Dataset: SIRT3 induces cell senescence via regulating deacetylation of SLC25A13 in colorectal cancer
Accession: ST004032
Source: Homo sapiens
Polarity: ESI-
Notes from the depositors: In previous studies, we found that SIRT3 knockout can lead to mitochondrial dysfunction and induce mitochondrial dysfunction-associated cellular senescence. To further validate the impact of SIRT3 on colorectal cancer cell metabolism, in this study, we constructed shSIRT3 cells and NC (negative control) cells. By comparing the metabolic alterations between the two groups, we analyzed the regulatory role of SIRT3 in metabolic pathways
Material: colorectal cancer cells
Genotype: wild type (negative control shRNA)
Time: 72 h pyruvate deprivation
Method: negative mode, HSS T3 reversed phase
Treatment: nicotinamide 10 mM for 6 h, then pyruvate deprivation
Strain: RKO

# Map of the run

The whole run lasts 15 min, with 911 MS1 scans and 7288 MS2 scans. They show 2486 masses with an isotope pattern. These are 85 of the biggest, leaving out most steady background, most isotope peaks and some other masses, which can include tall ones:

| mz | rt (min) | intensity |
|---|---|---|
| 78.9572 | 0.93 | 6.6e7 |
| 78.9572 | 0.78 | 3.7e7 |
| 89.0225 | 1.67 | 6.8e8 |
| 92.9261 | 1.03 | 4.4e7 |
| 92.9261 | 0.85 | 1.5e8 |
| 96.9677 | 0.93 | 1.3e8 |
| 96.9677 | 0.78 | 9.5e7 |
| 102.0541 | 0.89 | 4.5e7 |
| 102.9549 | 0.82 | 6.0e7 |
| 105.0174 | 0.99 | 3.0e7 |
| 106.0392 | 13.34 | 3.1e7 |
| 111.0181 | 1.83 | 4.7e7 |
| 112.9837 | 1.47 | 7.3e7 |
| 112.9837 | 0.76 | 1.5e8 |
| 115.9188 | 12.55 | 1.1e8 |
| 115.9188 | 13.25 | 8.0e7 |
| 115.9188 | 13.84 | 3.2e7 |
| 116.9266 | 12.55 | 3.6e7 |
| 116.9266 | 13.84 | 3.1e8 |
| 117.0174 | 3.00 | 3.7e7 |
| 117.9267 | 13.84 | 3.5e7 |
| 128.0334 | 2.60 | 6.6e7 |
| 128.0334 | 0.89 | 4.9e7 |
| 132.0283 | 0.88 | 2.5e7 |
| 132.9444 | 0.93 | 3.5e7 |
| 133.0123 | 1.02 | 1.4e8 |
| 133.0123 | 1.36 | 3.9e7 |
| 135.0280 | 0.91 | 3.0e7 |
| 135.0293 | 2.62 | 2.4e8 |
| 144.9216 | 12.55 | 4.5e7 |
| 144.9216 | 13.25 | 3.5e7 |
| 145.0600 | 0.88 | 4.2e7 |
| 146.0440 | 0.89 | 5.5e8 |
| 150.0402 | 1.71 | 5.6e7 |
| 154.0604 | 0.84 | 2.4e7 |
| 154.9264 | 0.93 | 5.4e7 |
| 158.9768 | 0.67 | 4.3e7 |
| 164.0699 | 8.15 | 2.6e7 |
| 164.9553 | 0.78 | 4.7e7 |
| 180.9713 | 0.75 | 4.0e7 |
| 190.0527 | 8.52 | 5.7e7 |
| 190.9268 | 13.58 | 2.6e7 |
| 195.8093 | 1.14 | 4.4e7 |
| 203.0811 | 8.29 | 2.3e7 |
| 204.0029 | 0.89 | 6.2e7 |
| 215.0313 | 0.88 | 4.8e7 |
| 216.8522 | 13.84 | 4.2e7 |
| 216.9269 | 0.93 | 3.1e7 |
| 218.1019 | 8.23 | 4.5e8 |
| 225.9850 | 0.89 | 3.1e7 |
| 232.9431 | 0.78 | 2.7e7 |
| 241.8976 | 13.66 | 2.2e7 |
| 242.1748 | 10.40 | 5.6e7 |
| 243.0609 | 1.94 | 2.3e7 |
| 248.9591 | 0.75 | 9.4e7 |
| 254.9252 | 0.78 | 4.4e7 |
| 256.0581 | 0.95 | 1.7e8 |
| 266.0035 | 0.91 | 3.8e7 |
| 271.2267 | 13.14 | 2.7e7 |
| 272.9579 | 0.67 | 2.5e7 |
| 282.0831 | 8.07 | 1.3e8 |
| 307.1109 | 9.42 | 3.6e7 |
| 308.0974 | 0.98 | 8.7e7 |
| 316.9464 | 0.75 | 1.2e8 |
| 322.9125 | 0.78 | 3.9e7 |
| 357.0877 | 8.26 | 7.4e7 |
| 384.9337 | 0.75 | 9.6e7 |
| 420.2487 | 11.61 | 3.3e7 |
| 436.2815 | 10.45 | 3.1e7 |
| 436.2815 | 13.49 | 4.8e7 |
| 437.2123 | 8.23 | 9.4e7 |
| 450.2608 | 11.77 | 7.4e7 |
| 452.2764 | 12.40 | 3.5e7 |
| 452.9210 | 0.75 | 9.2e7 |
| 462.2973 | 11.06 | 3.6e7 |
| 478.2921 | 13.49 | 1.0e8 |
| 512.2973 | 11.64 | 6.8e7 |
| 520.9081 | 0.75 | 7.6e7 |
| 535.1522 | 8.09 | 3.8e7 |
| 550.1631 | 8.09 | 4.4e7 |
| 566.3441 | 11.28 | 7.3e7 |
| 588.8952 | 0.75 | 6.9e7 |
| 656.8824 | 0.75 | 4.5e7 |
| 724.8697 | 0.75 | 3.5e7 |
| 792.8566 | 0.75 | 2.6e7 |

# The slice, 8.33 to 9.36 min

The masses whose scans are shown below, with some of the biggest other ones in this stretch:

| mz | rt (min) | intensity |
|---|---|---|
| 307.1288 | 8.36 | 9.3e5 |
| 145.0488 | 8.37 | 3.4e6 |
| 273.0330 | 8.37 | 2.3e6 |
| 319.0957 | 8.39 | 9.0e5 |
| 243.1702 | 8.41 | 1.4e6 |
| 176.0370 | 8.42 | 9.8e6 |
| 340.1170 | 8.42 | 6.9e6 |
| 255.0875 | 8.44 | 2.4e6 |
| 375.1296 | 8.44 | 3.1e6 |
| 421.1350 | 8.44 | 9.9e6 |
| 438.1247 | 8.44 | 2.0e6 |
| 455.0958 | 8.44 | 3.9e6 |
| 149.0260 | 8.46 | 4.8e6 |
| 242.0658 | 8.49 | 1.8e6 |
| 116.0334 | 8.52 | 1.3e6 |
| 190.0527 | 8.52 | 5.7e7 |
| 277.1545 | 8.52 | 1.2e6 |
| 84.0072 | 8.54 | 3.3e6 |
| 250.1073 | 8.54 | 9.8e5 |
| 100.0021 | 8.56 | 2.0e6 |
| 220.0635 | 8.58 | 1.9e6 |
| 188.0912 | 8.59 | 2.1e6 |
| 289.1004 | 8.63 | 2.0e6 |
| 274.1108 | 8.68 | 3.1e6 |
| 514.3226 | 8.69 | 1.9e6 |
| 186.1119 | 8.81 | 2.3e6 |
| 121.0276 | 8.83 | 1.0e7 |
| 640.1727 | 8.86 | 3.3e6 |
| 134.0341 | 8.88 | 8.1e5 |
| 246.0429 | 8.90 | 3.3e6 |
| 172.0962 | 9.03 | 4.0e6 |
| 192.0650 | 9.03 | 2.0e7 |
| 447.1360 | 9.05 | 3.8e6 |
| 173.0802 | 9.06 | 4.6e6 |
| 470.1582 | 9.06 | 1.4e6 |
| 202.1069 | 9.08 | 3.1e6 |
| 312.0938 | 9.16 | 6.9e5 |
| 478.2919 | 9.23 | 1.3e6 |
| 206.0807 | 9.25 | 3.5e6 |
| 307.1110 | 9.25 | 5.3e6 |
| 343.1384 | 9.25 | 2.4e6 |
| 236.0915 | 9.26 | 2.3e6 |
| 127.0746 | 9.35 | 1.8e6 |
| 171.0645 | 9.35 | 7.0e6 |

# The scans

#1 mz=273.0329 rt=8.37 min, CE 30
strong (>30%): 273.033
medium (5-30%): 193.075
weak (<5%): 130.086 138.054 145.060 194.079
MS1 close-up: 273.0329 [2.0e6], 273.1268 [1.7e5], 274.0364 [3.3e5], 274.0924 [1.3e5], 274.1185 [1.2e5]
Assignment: Best structure, with high confidence: Ensulizole, O=S(=O)(O)c1ccc2nc(-c3ccccc3)[nH]c2c1 (C13H10N2O3S, [M-H]-). (p = 0.91).
Possible structures for C13H10N2O3S [M-H]- (probability):
  Ensulizole, O=S(=O)(O)c1ccc2nc(-c3ccccc3)[nH]c2c1 0.91
  something else 0.09
Peak assignments:
  193.075 C13H9N2- (piece *c1ccc2nc(-c3ccccc3)[nH]c2c1)
  273.033 C13H9N2O3S- precursor

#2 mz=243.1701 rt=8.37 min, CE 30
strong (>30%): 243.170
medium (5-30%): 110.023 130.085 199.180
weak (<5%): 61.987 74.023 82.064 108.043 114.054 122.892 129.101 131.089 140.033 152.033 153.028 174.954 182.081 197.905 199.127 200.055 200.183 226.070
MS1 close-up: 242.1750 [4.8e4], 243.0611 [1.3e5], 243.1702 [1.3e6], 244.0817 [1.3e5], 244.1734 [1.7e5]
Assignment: Likely formula C12H24N2O3 ([M-H]-, ion C12H23N2O3-). (p = 0.93). Likely class: Carboxylic acids and derivatives. This scan alone may not settle the call.
Peak assignments:
  129.101 C6H13N2O- (loss of C6H10O2)
  130.085 C6H12NO2- (loss of C6H11NO)
  199.180 C11H23N2O- (loss of CO2)
  243.170 C12H23N2O3- precursor

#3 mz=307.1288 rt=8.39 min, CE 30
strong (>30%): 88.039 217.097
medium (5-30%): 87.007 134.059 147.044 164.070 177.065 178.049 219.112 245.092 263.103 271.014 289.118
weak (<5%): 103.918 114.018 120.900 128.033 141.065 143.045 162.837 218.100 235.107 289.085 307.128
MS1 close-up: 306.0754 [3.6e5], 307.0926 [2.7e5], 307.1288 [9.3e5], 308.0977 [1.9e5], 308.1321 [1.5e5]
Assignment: Best ion formula, uncertain: C15H19N2O5-. (p = 0.86).
Peak assignments:
  134.059 C8H8NO- (loss of C7H11NO4)
  147.044 C9H7O2- (loss of C6H12N2O3)
  164.070 C9H10NO2- (loss of C6H9NO3)
  177.065 C9H9N2O2- (loss of C6H10O3)
  178.049 C9H8NO3- (loss of C6H11NO2)
  217.097 C12H13N2O2- (loss of C3H6O3)
  219.112 C12H15N2O2- (loss of C3H4O3)
  235.107 C12H15N2O3- (loss of C3H4O2)
  245.092 C13H13N2O3- (loss of C2H6O2)
  263.103 C13H15N2O4- (loss of C2H4O)
  289.118 C15H17N2O4- (loss of H2O)
  307.128 C15H19N2O5- precursor

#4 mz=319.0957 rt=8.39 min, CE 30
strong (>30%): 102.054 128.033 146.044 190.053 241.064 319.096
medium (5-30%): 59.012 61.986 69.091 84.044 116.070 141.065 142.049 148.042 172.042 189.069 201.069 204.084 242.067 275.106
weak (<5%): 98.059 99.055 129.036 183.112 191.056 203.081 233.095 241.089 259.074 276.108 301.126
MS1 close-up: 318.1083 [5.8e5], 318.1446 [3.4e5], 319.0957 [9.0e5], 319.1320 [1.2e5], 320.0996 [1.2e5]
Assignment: Neutral losses: CO2 to 275.106, C5H7NO3 to 190.053.

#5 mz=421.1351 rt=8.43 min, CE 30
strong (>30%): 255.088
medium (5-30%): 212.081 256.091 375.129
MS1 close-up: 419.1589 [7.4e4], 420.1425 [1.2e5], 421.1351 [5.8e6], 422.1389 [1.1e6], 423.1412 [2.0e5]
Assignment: Ion formula C18H21N4O8-; adduct and structure open. (p = 1.00).
Peak assignments:
  212.081 C12H10N3O-
  255.088 C13H11N4O2- (loss of C5H10O6)
  375.129 C17H19N4O6- (loss of CH2O2)

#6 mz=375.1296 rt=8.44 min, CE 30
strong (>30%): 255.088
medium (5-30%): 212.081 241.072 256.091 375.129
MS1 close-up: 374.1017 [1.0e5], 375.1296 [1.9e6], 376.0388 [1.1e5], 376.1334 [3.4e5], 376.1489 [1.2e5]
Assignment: Elutes with scan 5, and the two masses fit one molecule, C17H20N4O6, as [M+HCOO]- there and [M-H]- here. Likely Riboflavin, Cc1cc2nc3c(=O)[nH]c(=O)nc-3n(CC(O)C(O)C(O)CO)c2cc1C (C17H20N4O6, [M-H]-). (p = 0.79). Likely class: Pteridines and derivatives.
Possible structures for C17H20N4O6 [M-H]- (probability):
  Riboflavin, Cc1cc2nc3c(=O)[nH]c(=O)nc-3n(CC(O)C(O)C(O)CO)c2cc1C 0.79
  Cc1cc(CC(O)C(O)C(O)CO)c2nc3[nH]c(=O)[nH]c(=O)c3nc2c1C 0.07
  Cc1cc2nc(-c3nnco3)c(=O)n(CC(O)C(O)C(O)CO)c2cc1C 0.04
  something else 0.10
Peak assignments:
  212.081 C12H10N3O- (loss of C5H9NO5)
  241.072 C12H9N4O2- (piece *n1c2nc(=O)[nH]c(=O)c-2nc2cc(C)c(C)cc21)
  255.088 C13H11N4O2- (piece *Cn1c2nc(=O)[nH]c(=O)c-2nc2cc(C)c(C)cc21)
  375.129 C17H19N4O6- precursor

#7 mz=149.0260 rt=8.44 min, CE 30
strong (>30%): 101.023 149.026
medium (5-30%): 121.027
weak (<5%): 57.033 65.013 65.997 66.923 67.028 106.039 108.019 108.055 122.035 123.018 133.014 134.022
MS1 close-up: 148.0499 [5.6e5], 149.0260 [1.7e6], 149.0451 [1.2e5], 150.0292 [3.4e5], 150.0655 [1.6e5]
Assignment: Neutral losses: CH4S to 101.023.

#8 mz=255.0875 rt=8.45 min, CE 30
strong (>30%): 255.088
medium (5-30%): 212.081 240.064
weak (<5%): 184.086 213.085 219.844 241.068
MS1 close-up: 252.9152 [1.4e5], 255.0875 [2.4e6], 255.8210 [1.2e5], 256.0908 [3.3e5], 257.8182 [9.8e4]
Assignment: Comes out with scan 6, which has this ion among its fragments, so it may be a piece broken off in the ion source. From this scan alone: Ion formula C13H11N4O2-; adduct and structure open. (p = 0.98).
Peak assignments:
  184.086 C11H10N3- (loss of C2HNO2)
  212.081 C12H10N3O- (loss of HNCO)
  240.064 C12H8N4O2-•
  255.088 C13H11N4O2- precursor

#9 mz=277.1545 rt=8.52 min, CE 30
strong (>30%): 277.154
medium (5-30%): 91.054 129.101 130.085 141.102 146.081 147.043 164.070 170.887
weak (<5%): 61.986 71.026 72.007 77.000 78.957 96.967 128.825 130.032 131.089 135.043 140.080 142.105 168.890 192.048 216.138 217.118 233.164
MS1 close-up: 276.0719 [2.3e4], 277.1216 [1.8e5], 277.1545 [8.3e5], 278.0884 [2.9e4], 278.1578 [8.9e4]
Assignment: Ion formula C15H21N2O3-; adduct and structure open. (p = 1.00).
Peak assignments:
  129.101 C6H13N2O- (loss of C9H8O2)
  130.085 C6H12NO2- (loss of C9H9NO)
  141.102 C7H13N2O- (loss of C8H8O2)
  146.081 C6H12NO3- (loss of C9H9N)
  147.043 C9H7O2- (loss of C6H14N2O)
  164.070 C9H10NO2- (loss of C6H11NO)
  216.138 C14H18NO- (loss of CH3NO2)
  233.164 C14H21N2O- (loss of CO2)
  277.154 C15H21N2O3- precursor

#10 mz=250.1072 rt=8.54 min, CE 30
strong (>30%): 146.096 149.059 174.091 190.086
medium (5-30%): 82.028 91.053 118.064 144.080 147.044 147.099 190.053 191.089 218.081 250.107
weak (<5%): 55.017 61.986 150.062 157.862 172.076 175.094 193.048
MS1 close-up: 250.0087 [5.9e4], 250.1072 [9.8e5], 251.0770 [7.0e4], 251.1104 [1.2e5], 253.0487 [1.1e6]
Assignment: Ion formula C13H16NO4-; adduct and structure open. (p = 0.99).
Peak assignments:
  146.096 C10H12N- (loss of C3H4O4)
  147.044 C9H7O2- (loss of C4H9NO2)
  149.059 C9H9O2- (loss of C4H7NO2)
  174.091 C11H12NO- (loss of C2H4O3)
  190.086 C11H12NO2- (loss of C2H4O2)
  218.081 C12H12NO3- (loss of CH4O)
  250.107 C13H16NO4- precursor

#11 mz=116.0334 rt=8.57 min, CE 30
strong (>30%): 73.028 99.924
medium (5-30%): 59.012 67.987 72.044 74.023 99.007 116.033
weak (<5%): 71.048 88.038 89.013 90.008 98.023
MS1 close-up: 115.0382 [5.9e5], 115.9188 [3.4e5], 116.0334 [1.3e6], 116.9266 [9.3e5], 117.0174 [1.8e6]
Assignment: Neutral losses: C2H2O to 74.023, HNCO to 73.028.

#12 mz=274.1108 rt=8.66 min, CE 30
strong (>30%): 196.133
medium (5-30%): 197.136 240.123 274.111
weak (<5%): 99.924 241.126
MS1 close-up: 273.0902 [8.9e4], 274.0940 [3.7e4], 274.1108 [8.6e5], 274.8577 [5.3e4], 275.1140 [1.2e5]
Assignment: Likely formula C12H21NO4S ([M-H]-, ion C12H20NO4S-). (p = 0.97).
Peak assignments:
  196.133 C11H18NO2- (loss of CH2O2S)
  240.123 C12H18NO4- (loss of H2S)
  274.111 C12H20NO4S- precursor

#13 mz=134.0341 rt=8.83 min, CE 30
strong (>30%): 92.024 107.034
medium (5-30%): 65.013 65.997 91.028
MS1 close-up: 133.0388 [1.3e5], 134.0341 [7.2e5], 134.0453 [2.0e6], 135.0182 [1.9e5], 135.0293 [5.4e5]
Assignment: Neutral losses: C2H2O to 92.024. The spectrum may be mixed.

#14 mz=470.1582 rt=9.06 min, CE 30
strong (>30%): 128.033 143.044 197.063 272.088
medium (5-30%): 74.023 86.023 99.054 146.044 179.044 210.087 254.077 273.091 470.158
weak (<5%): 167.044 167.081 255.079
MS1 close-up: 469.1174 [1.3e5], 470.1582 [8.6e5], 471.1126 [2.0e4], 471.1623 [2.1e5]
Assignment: Ion formula C20H28N3O8S-; adduct and structure open. (p = 0.92). Likely class: Carboxylic acids and derivatives.
Peak assignments:
  143.044 C5H7N2O3-
  146.044 C5H8NO4-
  179.044 C8H7N2O3-
  197.063 C10H13O2S-
  210.087 C9H12N3O3-
  254.077 C10H12N3O5-
  272.088 C10H14N3O6- (loss of C10H14O2S)
  470.158 C20H28N3O8S- precursor

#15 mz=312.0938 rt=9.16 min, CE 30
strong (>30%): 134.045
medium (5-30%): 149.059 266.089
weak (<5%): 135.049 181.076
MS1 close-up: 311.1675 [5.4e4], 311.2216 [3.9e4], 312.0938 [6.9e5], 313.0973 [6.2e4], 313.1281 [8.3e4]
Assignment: Ion formula C11H14N5O6-; adduct and structure open. (p = 1.00)

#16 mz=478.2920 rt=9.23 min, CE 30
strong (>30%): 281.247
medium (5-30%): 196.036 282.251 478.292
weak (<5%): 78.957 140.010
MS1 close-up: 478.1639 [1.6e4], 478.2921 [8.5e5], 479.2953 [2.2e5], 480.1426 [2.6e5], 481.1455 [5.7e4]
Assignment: [M-H]- of LPE 18:1, C23H46NO7P (rule-based lipid annotation).
Peak assignments:
  196.036 C5H11NO5P-
  281.247 C18H33O2- (loss of C5H12NO5P)
  478.292 C23H45NO7P- precursor

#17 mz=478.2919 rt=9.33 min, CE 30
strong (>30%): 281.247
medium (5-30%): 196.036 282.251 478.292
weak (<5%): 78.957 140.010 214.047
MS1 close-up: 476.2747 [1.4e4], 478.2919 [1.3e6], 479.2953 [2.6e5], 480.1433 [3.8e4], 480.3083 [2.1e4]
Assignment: Lipid: LPE 18:1 (C23H46NO7P, [M-H]-).
Peak assignments:
  196.036 C5H11NO5P-
  281.247 C18H33O2- (loss of C5H12NO5P)
  478.292 C23H45NO7P- precursor

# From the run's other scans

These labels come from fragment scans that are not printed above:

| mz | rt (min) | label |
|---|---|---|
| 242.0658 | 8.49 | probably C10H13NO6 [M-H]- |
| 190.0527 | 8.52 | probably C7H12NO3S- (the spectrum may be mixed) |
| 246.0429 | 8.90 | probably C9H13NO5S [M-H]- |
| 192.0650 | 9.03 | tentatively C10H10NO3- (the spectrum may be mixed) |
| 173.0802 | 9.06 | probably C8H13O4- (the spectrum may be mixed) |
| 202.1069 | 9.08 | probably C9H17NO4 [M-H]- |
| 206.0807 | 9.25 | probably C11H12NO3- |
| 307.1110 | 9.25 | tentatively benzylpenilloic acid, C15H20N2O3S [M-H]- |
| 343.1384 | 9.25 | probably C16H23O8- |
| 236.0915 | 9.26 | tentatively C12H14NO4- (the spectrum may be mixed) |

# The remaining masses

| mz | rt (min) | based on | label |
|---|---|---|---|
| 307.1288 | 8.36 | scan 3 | tentatively C15H19N2O5- |
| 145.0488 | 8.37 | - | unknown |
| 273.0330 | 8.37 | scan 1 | Ensulizole, C13H10N2O3S [M-H]-, usually a lab contaminant |
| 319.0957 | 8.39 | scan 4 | unknown |
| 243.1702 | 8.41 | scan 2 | probably C12H24N2O3 [M-H]- |
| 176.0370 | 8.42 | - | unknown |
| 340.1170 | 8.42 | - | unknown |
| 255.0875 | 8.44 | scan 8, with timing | C13H11N4O2-, probably an in-source fragment of the molecule that gives 375.1296 (likely Riboflavin) |
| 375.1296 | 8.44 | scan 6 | likely Riboflavin, C17H20N4O6 [M-H]- |
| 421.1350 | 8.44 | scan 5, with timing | probably [M+HCOO]- of the molecule that gives 375.1296 (likely Riboflavin) |
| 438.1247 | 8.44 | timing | probably [M+NO3]- of the molecule that gives 375.1296 (likely Riboflavin) |
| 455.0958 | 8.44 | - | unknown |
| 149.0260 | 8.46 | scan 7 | unknown |
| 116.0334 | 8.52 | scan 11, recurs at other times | unknown (perhaps background, or a peak's tail) |
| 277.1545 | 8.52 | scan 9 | C15H21N2O3- |
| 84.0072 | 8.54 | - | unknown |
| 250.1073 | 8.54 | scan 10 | C13H16NO4- |
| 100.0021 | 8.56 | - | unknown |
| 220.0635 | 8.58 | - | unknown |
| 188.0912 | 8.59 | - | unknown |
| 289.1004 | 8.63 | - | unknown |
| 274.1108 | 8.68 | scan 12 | probably C12H21NO4S [M-H]- |
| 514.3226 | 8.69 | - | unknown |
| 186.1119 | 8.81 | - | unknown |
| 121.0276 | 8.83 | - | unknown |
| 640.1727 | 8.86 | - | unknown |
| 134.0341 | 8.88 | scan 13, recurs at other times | unknown (perhaps background, or a peak's tail) |
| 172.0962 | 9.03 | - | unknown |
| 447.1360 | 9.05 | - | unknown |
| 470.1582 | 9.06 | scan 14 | C20H28N3O8S- |
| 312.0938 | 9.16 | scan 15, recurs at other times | C11H14N5O6- (perhaps background, or a peak's tail) |
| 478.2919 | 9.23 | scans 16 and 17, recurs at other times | LPE 18:1, C23H46NO7P [M-H]- (perhaps background, or a peak's tail) |
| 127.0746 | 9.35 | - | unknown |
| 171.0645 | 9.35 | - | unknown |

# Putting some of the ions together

- At 8.44 min, 4 masses probably come from one molecule, likely Riboflavin (C17H20N4O6): 375.1296 [M-H]-, 421.1350 [M+HCOO]-, 438.1247 [M+NO3]- and 255.0875 fragment.